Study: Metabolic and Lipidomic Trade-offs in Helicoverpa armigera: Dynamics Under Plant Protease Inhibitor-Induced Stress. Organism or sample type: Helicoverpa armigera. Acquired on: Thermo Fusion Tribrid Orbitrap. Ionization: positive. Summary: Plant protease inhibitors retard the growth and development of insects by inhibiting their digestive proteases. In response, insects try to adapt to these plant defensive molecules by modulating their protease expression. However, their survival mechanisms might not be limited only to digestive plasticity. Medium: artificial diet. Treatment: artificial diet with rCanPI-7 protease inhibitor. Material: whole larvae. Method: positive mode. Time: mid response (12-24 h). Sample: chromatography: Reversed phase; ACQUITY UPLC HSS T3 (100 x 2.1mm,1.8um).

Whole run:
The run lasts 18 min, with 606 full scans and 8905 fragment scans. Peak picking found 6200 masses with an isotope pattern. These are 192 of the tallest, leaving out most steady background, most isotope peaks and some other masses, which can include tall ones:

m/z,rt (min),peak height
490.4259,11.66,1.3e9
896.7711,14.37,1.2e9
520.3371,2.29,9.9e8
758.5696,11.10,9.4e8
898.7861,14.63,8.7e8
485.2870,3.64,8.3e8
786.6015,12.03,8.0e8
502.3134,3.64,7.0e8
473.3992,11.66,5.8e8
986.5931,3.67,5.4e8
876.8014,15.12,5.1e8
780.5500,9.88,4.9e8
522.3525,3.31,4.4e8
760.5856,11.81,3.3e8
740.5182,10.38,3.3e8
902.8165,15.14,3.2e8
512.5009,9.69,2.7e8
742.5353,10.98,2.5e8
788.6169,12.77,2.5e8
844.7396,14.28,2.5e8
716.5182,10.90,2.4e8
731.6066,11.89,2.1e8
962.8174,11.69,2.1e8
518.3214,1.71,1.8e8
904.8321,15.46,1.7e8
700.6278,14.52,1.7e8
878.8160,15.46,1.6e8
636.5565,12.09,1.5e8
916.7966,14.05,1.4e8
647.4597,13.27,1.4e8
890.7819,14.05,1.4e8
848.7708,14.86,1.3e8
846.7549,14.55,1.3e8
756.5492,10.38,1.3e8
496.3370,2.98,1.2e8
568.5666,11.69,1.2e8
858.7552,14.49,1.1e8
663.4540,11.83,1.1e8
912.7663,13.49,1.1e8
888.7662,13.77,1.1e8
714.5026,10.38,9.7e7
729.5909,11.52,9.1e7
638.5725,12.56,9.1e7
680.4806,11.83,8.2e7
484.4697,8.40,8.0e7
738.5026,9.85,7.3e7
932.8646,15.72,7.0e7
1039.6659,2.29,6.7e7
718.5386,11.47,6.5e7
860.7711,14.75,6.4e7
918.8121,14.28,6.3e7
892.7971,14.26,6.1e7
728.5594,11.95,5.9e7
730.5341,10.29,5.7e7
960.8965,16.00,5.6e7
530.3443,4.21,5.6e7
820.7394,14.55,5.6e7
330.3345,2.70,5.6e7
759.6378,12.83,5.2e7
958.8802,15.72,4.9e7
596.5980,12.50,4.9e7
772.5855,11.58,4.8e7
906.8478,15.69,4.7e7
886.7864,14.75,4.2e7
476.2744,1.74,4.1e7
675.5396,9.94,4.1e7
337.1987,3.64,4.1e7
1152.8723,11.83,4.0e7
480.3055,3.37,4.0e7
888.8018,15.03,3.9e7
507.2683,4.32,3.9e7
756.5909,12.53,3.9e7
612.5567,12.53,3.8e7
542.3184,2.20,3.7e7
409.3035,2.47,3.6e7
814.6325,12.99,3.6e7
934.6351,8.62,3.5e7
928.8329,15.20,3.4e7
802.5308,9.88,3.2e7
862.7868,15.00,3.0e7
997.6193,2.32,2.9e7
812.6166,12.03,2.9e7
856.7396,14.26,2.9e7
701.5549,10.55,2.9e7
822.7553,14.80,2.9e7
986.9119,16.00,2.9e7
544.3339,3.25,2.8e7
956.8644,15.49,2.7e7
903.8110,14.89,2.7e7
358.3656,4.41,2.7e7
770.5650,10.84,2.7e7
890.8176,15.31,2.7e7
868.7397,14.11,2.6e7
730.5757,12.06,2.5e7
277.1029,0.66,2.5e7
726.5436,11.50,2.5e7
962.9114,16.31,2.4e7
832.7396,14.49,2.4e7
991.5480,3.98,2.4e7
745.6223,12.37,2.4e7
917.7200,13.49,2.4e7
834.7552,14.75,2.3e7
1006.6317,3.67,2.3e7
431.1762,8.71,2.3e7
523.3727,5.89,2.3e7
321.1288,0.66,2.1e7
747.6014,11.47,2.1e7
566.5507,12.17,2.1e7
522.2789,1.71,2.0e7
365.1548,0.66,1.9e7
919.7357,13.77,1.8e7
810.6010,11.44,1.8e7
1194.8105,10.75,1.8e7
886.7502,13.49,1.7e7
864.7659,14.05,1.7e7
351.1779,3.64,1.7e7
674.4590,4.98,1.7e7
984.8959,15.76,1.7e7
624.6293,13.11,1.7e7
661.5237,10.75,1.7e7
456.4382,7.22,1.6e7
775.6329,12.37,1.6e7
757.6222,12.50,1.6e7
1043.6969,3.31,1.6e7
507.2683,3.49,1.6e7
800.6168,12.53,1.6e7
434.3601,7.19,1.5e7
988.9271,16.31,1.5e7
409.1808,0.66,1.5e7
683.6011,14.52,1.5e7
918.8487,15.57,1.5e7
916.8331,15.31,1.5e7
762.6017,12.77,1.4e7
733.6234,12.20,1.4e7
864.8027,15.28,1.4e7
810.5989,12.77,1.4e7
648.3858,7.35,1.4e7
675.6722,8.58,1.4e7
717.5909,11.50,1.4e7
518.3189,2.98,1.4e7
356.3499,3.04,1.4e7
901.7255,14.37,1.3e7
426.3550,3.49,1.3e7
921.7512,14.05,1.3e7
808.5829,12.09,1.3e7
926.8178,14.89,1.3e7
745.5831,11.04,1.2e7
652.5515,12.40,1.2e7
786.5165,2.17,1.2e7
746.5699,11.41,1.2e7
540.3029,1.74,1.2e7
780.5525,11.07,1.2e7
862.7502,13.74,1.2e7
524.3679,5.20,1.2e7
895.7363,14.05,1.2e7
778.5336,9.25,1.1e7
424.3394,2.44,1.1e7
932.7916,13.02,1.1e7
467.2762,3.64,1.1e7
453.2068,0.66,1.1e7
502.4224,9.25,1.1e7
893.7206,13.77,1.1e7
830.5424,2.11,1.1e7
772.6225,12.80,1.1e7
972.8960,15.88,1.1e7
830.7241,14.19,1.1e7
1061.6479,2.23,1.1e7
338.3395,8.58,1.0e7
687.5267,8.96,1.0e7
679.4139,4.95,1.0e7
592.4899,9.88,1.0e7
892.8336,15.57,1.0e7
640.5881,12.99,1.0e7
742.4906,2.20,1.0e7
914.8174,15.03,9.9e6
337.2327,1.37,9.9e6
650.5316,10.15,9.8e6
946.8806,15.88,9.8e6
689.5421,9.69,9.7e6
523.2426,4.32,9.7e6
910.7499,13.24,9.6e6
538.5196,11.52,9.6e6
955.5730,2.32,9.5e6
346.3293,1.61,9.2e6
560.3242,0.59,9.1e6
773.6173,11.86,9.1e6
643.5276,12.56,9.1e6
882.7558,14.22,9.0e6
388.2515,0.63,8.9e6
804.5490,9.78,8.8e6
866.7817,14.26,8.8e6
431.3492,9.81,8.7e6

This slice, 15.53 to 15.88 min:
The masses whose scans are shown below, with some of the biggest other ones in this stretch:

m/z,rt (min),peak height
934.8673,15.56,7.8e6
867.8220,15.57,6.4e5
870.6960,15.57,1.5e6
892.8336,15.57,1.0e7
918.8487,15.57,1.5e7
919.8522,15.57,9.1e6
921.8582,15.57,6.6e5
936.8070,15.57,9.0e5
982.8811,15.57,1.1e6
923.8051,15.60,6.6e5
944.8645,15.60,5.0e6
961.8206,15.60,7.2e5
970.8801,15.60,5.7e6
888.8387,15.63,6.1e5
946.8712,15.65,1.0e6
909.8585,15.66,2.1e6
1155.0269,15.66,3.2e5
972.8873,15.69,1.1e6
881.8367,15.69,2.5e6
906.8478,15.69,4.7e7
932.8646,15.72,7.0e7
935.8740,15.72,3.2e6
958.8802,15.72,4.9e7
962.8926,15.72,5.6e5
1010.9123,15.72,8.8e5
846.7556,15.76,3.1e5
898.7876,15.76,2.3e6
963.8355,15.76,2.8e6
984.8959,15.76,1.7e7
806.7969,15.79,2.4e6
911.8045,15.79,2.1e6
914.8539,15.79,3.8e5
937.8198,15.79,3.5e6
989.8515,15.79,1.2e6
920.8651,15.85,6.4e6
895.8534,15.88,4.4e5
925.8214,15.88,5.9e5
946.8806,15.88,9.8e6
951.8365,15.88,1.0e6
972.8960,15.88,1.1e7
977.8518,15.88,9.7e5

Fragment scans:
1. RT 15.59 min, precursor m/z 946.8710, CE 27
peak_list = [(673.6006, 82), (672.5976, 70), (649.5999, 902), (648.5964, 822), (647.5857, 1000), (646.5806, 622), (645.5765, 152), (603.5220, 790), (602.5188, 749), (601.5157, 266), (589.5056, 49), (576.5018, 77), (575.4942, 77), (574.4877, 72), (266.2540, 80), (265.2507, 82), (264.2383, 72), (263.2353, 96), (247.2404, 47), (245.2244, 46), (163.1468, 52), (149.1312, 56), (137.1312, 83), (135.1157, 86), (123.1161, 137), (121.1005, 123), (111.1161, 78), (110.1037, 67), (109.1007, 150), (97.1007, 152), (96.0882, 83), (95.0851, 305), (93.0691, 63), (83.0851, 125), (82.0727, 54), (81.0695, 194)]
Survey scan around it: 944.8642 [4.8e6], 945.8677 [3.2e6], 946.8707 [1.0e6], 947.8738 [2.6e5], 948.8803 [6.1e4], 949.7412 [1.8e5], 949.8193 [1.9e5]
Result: Ion formula C60H114NO6+; adduct and structure open. Likely class: Glycerolipids. What was isolated is the M+2 isotope of that ion.

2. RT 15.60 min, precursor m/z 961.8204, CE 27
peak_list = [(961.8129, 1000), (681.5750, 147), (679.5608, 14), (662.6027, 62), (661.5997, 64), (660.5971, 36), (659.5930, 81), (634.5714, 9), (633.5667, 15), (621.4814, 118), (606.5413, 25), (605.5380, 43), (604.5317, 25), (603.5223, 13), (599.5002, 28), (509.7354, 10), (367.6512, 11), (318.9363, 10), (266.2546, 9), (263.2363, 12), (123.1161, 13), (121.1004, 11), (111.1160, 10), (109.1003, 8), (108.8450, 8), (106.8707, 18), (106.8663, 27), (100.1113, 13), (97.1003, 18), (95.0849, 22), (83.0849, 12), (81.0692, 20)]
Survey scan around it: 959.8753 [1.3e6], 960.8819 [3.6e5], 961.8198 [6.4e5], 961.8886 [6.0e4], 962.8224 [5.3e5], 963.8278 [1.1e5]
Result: Best ion formula, uncertain: C61H110NaO6+.
Peak assignments:
- 81.0692 C6H9+
- 83.0849 C6H11+
- 95.0849 C7H11+
- 97.1003 C7H13+
- 109.1003 C8H13+
- 111.1160 C8H15+
- 121.1004 C9H13+
- 123.1161 C9H15+
- 263.2363 C18H31O+
- 621.4814 C39H66NaO4+
- 961.8129 C61H110NaO6+ (precursor)

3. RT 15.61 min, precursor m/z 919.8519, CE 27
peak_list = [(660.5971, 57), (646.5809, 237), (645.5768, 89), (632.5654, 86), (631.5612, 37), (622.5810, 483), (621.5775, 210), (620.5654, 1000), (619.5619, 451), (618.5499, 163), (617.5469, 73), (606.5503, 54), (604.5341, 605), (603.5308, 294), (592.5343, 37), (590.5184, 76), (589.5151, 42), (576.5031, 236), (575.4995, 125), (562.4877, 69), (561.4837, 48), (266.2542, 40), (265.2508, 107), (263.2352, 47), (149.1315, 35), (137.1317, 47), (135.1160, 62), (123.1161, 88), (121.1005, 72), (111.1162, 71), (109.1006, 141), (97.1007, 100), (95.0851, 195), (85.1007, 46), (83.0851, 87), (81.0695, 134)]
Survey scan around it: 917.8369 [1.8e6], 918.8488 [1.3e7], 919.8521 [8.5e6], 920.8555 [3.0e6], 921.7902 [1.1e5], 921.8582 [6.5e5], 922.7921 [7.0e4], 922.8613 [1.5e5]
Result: Best ion formula, uncertain: C58H112NO6+.

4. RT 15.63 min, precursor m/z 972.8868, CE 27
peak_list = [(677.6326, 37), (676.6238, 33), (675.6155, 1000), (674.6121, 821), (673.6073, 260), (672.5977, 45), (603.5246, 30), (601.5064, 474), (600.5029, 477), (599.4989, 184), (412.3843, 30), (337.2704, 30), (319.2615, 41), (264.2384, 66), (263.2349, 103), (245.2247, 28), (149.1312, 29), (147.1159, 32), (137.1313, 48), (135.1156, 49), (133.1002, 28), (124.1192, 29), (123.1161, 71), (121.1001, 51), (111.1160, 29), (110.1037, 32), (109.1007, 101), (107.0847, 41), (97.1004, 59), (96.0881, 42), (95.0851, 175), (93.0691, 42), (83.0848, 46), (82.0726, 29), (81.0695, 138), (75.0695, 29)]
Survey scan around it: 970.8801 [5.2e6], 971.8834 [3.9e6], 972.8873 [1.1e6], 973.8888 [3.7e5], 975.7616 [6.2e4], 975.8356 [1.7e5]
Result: Ion formula C62H118NO6+; adduct and structure open. Likely class: Glycerolipids. This scan alone may not settle the call.
Peak assignments:
- 81.0695 C6H9+
- 83.0848 C6H11+
- 93.0691 C7H9+
- 95.0851 C7H11+
- 97.1004 C7H13+
- 107.0847 C8H11+
- 109.1007 C8H13+
- 121.1001 C9H13+
- 123.1161 C9H15+
- 135.1156 C10H15+
- 137.1313 C10H17+
- 263.2349 C18H31O+
- 319.2615 C21H35O2+
- 673.6073 C44H81O4+

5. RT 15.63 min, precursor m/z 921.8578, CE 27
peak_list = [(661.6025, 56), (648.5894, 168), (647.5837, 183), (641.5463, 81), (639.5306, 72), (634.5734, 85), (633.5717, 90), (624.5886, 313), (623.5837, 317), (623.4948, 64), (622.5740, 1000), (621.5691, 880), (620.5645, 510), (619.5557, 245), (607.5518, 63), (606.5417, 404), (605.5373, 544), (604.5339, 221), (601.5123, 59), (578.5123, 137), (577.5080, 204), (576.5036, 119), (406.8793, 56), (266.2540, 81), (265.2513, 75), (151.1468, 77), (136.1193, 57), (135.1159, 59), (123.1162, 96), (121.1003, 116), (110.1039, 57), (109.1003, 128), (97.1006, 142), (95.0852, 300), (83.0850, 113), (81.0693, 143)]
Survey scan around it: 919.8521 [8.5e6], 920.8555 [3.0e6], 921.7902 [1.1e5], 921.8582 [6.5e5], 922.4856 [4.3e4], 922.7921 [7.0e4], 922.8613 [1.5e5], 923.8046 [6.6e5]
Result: Ion formula C57H113N2O6+; adduct and structure open. This ion alone may not settle the call.
Peak assignments:
- 81.0693 C6H9+
- 83.0850 C6H11+
- 95.0852 C7H11+
- 97.1006 C7H13+
- 109.1003 C8H13+
- 121.1003 C9H13+
- 123.1162 C9H15+
- 135.1159 C10H15+
- 151.1468 C11H19+
- 265.2513 C18H33O+
- 577.5080 C32H69N2O6+
- 578.5123 C36H68NO4+
- 601.5123 C34H69N2O6+
- 606.5417 C38H72NO4+
- 619.5557 C35H75N2O6+
- 622.5740 C39H76NO4+
- 624.5886 C39H78NO4+
- 633.5717 C36H77N2O6+
- 634.5734 C40H76NO4+
- 639.5306 C37H71N2O6+
- 641.5463 C37H73N2O6+
- 648.5894 C41H78NO4+
- 661.6025 C38H81N2O6+

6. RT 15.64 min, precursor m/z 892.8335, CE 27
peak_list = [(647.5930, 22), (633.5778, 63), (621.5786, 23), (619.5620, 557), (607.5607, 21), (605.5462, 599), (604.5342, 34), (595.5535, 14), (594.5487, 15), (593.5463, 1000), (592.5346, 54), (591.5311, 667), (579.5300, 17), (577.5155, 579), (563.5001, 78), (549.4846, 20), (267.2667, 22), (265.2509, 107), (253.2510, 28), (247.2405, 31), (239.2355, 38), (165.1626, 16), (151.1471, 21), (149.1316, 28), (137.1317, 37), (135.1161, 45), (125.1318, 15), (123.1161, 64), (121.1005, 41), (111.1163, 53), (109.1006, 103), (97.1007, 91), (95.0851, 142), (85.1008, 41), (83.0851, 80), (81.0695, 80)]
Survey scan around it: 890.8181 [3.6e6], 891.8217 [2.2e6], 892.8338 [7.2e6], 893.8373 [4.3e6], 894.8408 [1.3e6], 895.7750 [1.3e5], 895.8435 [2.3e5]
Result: triacylglycerol; TG 53:1; C56H106O6; [M+NH4]+.
Peak assignments:
- 81.0695 C6H9+
- 83.0851 C6H11+
- 85.1008 C6H13+
- 95.0851 C7H11+
- 97.1007 C7H13+
- 109.1006 C8H13+
- 111.1163 C8H15+
- 121.1005 C9H13+
- 123.1161 C9H15+
- 135.1161 C10H15+
- 265.2509 C18H33O+
- 563.5001 C36H67O4+
- 577.5155 C37H69O4+
- 591.5311 C38H71O4+
- 593.5463 C38H73O4+
- 605.5462 C39H73O4+
- 619.5620 C40H75O4+
- 633.5778 C41H77O4+

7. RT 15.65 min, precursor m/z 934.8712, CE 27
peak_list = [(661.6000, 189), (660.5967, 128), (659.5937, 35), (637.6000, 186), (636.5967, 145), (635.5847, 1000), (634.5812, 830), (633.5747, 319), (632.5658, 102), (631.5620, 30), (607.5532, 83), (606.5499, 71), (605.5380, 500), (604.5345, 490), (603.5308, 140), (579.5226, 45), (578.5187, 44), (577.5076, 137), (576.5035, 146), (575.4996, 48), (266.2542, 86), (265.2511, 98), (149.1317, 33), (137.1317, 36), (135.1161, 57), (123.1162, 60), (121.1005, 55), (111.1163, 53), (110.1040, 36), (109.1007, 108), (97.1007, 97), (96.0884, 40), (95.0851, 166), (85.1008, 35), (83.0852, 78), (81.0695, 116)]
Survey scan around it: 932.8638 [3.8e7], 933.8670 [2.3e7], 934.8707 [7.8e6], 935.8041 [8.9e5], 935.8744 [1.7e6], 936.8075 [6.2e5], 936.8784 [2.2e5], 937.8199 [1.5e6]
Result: Best ion formula, uncertain: C59H114NO6+. What was isolated is the M+2 isotope of that ion.

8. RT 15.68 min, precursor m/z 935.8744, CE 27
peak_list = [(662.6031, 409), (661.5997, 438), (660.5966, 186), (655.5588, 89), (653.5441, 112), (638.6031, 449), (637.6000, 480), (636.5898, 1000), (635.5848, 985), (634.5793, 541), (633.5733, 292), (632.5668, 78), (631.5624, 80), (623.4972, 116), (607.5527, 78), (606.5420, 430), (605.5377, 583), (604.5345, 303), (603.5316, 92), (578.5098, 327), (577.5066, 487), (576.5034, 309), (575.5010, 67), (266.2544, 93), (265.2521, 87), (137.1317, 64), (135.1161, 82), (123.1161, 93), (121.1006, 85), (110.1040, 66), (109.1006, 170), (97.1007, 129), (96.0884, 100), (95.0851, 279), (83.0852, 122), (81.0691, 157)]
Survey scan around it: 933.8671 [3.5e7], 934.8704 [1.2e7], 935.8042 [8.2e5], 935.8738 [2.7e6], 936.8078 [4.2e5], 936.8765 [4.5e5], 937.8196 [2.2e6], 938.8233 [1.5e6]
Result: Ion formula C58H115N2O6+; adduct and structure open. This ion alone may not settle the call.
Peak assignments:
- 81.0691 C6H9+
- 83.0852 C6H11+
- 95.0851 C7H11+
- 97.1007 C7H13+
- 109.1006 C8H13+
- 121.1006 C9H13+
- 123.1161 C9H15+
- 135.1161 C10H15+
- 137.1317 C10H17+
- 265.2521 C18H33O+
- 575.5010 C32H67N2O6+
- 578.5098 C36H68NO4+
- 603.5316 C34H71N2O6+
- 605.5377 C34H73N2O6+
- 606.5420 C38H72NO4+
- 631.5624 C36H75N2O6+
- 634.5793 C40H76NO4+
- 636.5898 C40H78NO4+
- 638.6031 C40H80NO4+
- 653.5441 C38H73N2O6+
- 655.5588 C38H75N2O6+
- 662.6031 C42H80NO4+

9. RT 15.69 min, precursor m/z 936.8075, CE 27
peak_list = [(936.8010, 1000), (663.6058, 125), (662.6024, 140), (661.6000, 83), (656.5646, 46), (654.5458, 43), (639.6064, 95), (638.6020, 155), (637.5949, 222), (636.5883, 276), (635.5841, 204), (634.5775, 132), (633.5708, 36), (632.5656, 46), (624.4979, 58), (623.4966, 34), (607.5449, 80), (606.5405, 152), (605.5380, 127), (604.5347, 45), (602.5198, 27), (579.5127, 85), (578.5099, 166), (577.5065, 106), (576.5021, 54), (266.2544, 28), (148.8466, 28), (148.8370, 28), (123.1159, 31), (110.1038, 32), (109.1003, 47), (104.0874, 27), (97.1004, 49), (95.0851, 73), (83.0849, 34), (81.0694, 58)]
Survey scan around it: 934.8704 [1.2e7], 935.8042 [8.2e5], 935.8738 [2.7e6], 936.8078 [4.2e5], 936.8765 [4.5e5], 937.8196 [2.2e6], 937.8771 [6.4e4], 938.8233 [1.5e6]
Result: Best ion formula, uncertain: C59H108NaO6+. What was isolated is the M+1 isotope of that ion. The spectrum may be mixed.

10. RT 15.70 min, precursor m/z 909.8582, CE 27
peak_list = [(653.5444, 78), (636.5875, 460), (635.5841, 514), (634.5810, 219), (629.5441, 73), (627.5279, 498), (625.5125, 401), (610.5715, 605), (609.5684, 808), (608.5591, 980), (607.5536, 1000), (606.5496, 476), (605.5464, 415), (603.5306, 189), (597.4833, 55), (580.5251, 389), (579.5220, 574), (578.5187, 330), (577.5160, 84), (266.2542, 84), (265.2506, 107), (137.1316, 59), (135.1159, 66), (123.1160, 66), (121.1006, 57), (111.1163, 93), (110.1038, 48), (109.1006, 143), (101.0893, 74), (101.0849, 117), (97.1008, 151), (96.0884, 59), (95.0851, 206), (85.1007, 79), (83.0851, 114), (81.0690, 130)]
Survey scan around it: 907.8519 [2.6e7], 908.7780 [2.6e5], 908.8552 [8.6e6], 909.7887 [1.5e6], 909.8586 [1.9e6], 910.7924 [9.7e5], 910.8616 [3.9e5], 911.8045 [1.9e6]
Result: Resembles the [M+NH4]+ spectrum of TG 52:0 (m/z 880.8328); the precursor differs by +CH3N. So [M+NH4]+ of C56H109NO6. The link is tentative.
Peak assignments:
- 95.0851 C7H11+
- 97.1008 C7H13+
- 109.1006 C8H13+
- 111.1163 C8H15+
- 121.1006 C9H13+
- 123.1160 C9H15+
- 135.1159 C10H15+
- 137.1316 C10H17+
- 265.2506 C18H33O+
- 577.5160 C32H69N2O6+
- 605.5464 C34H73N2O6+
- 610.5715 C38H76NO4+
- 636.5875 C40H78NO4+

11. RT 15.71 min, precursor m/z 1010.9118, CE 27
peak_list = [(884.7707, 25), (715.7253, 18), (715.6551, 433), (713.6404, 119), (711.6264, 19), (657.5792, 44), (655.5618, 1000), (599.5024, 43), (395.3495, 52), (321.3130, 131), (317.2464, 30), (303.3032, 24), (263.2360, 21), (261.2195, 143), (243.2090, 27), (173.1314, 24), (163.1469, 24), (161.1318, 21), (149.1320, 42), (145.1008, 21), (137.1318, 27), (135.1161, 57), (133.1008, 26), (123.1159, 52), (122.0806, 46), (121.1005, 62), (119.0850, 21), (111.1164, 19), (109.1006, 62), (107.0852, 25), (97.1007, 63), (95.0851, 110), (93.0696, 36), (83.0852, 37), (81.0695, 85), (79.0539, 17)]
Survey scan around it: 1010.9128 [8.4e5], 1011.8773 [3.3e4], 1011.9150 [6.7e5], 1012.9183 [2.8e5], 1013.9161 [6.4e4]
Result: Level 3: TG 62:5 | C65H116O6 | [M+NH4]+.
Peak assignments:
- 81.0695 C6H9+
- 95.0851 C7H11+
- 97.1007 C7H13+
- 109.1006 C8H13+
- 121.1005 C9H13+
- 122.0806 C4H12NO3+
- 123.1159 C9H15+
- 135.1161 C10H15+
- 149.1320 C11H17+
- 261.2195 C18H29O+
- 321.3130 C22H41O+
- 395.3495 C25H47O3+
- 599.5024 C39H67O4+
- 655.5618 C43H75O4+
- 657.5792 C43H77O4+
- 713.6404 C47H85O4+
- 715.6551 C47H87O4+

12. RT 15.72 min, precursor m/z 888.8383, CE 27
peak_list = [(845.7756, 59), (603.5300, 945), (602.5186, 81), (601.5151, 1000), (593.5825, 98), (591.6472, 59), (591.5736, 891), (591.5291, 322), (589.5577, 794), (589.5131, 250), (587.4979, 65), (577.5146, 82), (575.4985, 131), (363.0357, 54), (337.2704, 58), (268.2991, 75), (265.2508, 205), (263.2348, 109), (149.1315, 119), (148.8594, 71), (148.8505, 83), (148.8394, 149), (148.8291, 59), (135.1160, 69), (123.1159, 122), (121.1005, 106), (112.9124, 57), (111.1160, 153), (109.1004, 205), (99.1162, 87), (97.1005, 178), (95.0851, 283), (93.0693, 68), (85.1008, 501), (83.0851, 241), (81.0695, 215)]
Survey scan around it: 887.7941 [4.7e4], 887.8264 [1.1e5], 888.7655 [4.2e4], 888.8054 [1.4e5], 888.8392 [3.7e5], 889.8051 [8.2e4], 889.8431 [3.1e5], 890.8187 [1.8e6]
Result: Ion formula C57H110NO5+; adduct and structure open. Likely class: Glycerolipids. This scan alone may not settle the call.
Peak assignments:
- 81.0695 C6H9+
- 83.0851 C6H11+
- 85.1008 C6H13+
- 93.0693 C7H9+
- 95.0851 C7H11+
- 97.1005 C7H13+
- 99.1162 C7H15+
- 109.1004 C8H13+
- 111.1160 C8H15+
- 121.1005 C9H13+
- 123.1159 C9H15+
- 135.1160 C10H15+
- 149.1315 C11H17+
- 263.2348 C18H31O+
- 265.2508 C18H33O+
- 268.2991 C18H38N+
- 337.2704 C21H37O3+
- 575.4985 C37H67O4+
- 577.5146 C37H69O4+
- 589.5131 C38H69O4+
- 589.5577 C39H73O3+
- 591.5291 C38H71O4+
- 593.5825 C39H77O3+
- 603.5300 C39H71O4+

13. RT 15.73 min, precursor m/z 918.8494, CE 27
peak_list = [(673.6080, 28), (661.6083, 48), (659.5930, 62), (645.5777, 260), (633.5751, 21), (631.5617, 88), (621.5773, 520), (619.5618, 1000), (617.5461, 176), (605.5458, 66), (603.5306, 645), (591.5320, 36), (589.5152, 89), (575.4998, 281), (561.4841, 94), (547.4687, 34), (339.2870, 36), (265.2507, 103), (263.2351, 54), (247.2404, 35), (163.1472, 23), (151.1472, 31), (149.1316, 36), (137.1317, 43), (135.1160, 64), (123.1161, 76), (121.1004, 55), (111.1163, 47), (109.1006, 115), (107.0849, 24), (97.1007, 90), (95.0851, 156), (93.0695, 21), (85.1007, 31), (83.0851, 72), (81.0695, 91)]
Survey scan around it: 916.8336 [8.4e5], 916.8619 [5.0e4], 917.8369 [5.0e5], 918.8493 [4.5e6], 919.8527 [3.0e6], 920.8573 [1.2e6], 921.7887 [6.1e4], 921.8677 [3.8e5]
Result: [M+NH4]+ of TG 55:2, C58H108O6 (rule-based lipid annotation). Sum composition; the individual chains are not resolved.
Peak assignments:
- 81.0695 C6H9+
- 83.0851 C6H11+
- 95.0851 C7H11+
- 97.1007 C7H13+
- 109.1006 C8H13+
- 111.1163 C8H15+
- 121.1004 C9H13+
- 123.1161 C9H15+
- 135.1160 C10H15+
- 137.1317 C10H17+
- 263.2351 C18H31O+
- 265.2507 C18H33O+
- 561.4841 C36H65O4+
- 575.4998 C37H67O4+
- 589.5152 C38H69O4+
- 603.5306 C39H71O4+
- 605.5458 C39H73O4+
- 617.5461 C40H73O4+
- 619.5618 C40H75O4+
- 621.5773 C40H77O4+
- 631.5617 C41H75O4+
- 645.5777 C42H77O4+
- 659.5930 C43H79O4+
- 661.6083 C43H81O4+

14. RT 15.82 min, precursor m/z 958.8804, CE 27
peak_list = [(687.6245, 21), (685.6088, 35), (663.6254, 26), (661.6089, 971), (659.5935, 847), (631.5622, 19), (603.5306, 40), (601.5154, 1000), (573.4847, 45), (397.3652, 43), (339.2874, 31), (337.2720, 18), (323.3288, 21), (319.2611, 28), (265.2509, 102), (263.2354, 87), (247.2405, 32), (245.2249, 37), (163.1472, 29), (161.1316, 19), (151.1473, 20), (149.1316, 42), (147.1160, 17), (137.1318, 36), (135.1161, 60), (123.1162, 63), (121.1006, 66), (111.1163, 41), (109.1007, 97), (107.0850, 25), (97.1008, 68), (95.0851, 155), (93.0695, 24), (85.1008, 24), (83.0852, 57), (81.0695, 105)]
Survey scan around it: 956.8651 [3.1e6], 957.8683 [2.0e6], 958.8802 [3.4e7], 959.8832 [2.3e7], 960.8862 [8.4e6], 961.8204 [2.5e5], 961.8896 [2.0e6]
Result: Level 3: TG 58:3 | C61H112O6 | [M+NH4]+. Sum composition; the individual chains are not resolved.
Peak assignments:
- 81.0695 C6H9+
- 83.0852 C6H11+
- 95.0851 C7H11+
- 97.1008 C7H13+
- 109.1007 C8H13+
- 111.1163 C8H15+
- 121.1006 C9H13+
- 123.1162 C9H15+
- 135.1161 C10H15+
- 149.1316 C11H17+
- 263.2354 C18H31O+
- 265.2509 C18H33O+
- 397.3652 C25H49O3+
- 573.4847 C37H65O4+
- 601.5154 C39H69O4+
- 659.5935 C43H79O4+
- 661.6089 C43H81O4+

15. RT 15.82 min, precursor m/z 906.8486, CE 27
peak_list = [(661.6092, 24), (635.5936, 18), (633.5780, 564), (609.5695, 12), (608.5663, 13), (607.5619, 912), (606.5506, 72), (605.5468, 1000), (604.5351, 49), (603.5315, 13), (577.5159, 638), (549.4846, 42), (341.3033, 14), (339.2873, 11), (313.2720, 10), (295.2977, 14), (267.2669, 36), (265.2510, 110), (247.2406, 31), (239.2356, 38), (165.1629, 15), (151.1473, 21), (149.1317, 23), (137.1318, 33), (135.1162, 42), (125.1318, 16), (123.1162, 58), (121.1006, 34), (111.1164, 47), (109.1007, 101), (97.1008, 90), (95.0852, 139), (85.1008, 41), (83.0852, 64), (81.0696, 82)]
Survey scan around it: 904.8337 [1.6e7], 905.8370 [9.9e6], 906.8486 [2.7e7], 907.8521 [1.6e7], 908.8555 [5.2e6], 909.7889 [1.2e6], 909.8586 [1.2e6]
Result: triacylglycerol; TG 54:1; C57H108O6; [M+NH4]+.
Peak assignments:
- 81.0696 C6H9+
- 83.0852 C6H11+
- 85.1008 C6H13+
- 95.0852 C7H11+
- 97.1008 C7H13+
- 109.1007 C8H13+
- 111.1164 C8H15+
- 123.1162 C9H15+
- 135.1162 C10H15+
- 265.2510 C18H33O+
- 549.4846 C35H65O4+
- 577.5159 C37H69O4+
- 605.5468 C39H73O4+
- 607.5619 C39H75O4+
- 633.5780 C41H77O4+

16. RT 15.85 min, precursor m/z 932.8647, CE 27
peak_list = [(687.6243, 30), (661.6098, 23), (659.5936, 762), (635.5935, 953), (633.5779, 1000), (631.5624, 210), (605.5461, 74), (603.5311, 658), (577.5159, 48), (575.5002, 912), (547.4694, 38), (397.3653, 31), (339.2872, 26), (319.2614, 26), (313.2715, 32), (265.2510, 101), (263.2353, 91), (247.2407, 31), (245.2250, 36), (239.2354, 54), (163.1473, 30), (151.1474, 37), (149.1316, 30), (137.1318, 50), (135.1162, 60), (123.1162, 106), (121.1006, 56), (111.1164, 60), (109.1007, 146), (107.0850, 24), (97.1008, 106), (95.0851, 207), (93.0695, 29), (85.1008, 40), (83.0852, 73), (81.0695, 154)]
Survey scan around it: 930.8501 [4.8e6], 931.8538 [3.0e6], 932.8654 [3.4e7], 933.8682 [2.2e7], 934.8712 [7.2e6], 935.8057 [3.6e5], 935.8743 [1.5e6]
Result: triacylglycerol; TG 56:2; C59H110O6; [M+NH4]+.
Peak assignments:
- 81.0695 C6H9+
- 83.0852 C6H11+
- 85.1008 C6H13+
- 95.0851 C7H11+
- 97.1008 C7H13+
- 109.1007 C8H13+
- 111.1164 C8H15+
- 121.1006 C9H13+
- 123.1162 C9H15+
- 135.1162 C10H15+
- 137.1318 C10H17+
- 239.2354 C16H31O+
- 263.2353 C18H31O+
- 265.2510 C18H33O+
- 575.5002 C37H67O4+
- 577.5159 C37H69O4+
- 603.5311 C39H71O4+
- 605.5461 C39H73O4+
- 631.5624 C41H75O4+
- 633.5779 C41H77O4+
- 635.5935 C41H79O4+
- 659.5936 C43H79O4+

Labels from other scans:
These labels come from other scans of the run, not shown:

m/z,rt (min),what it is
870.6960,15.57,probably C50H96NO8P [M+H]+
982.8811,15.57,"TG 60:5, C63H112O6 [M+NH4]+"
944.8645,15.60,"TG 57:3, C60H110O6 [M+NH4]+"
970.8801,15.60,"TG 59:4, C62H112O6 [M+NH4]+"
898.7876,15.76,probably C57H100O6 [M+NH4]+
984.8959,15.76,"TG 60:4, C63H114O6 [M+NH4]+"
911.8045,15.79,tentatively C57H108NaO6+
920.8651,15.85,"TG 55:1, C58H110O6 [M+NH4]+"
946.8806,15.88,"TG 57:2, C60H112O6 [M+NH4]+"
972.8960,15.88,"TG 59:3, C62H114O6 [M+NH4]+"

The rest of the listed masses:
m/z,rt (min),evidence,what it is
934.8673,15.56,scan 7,perhaps an isotope peak of C59H114NO6+
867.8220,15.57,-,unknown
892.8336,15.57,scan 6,"TG 53:1, C56H106O6 [M+NH4]+"
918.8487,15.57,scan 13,"TG 55:2, C58H108O6 [M+NH4]+"
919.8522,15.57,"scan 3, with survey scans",probably an isotope peak of 918.8487
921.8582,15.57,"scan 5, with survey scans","probably an isotope peak of 918.8487, and not the ion that its scan alone suggests"
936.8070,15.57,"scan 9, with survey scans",probably an isotope peak of 935.8039
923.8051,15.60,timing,probably [M+Na]+ of the molecule that gives 918.8487 (TG 55:2)
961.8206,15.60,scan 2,tentatively C61H110NaO6+
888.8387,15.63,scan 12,probably C57H110NO5+
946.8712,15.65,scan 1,perhaps an isotope peak of C60H114NO6+
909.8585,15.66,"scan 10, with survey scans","probably an isotope peak of 906.8478, and not the ion that its scan alone suggests"
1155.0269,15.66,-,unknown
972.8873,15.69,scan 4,probably C62H118NO6+
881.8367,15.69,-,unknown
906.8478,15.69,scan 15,"TG 54:1, C57H108O6 [M+NH4]+"
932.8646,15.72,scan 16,"TG 56:2, C59H110O6 [M+NH4]+"
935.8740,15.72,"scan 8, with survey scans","probably an isotope peak of 932.8646, and not the ion that its scan alone suggests"
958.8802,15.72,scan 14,"TG 58:3, C61H112O6 [M+NH4]+"
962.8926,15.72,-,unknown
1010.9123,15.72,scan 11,"TG 62:5, C65H116O6 [M+NH4]+"
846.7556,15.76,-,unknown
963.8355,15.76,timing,probably [M+Na]+ of the molecule that gives 958.8802 (TG 58:3)
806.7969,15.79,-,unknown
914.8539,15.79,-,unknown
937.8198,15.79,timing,probably [M+Na]+ of the molecule that gives 932.8646 (TG 56:2)
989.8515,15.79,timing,probably [M+Na]+ of the molecule that gives 984.8959 (TG 60:4)
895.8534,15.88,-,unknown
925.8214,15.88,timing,probably [M+Na]+ of the molecule that gives 920.8651 (TG 55:1)
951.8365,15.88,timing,probably [M+Na]+ of the molecule that gives 946.8806 (TG 57:2)
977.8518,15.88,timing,probably [M+Na]+ of the molecule that gives 972.8960 (TG 59:3)

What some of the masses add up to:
- At 15.57 min, 2 masses probably come from one molecule, TG 55:2 (C58H108O6): 918.8487 [M+NH4]+ and 923.8051 [M+Na]+.
- At 15.72 min, 2 masses probably come from one molecule, TG 56:2 (C59H110O6): 932.8646 [M+NH4]+ and 937.8198 [M+Na]+.
- At 15.72 min, 2 masses probably come from one molecule, TG 58:3 (C61H112O6): 958.8802 [M+NH4]+ and 963.8355 [M+Na]+.
- At 15.76 min, 2 masses probably come from one molecule, TG 60:4 (C63H114O6): 984.8959 [M+NH4]+ and 989.8515 [M+Na]+.
- At 15.85 min, 2 masses probably come from one molecule, TG 55:1 (C58H110O6): 920.8651 [M+NH4]+ and 925.8214 [M+Na]+.
- At 15.88 min, 2 masses probably come from one molecule, TG 59:3 (C62H114O6): 972.8960 [M+NH4]+ and 977.8518 [M+Na]+.
- At 15.88 min, 2 masses probably come from one molecule, TG 57:2 (C60H112O6): 946.8806 [M+NH4]+ and 951.8365 [M+Na]+.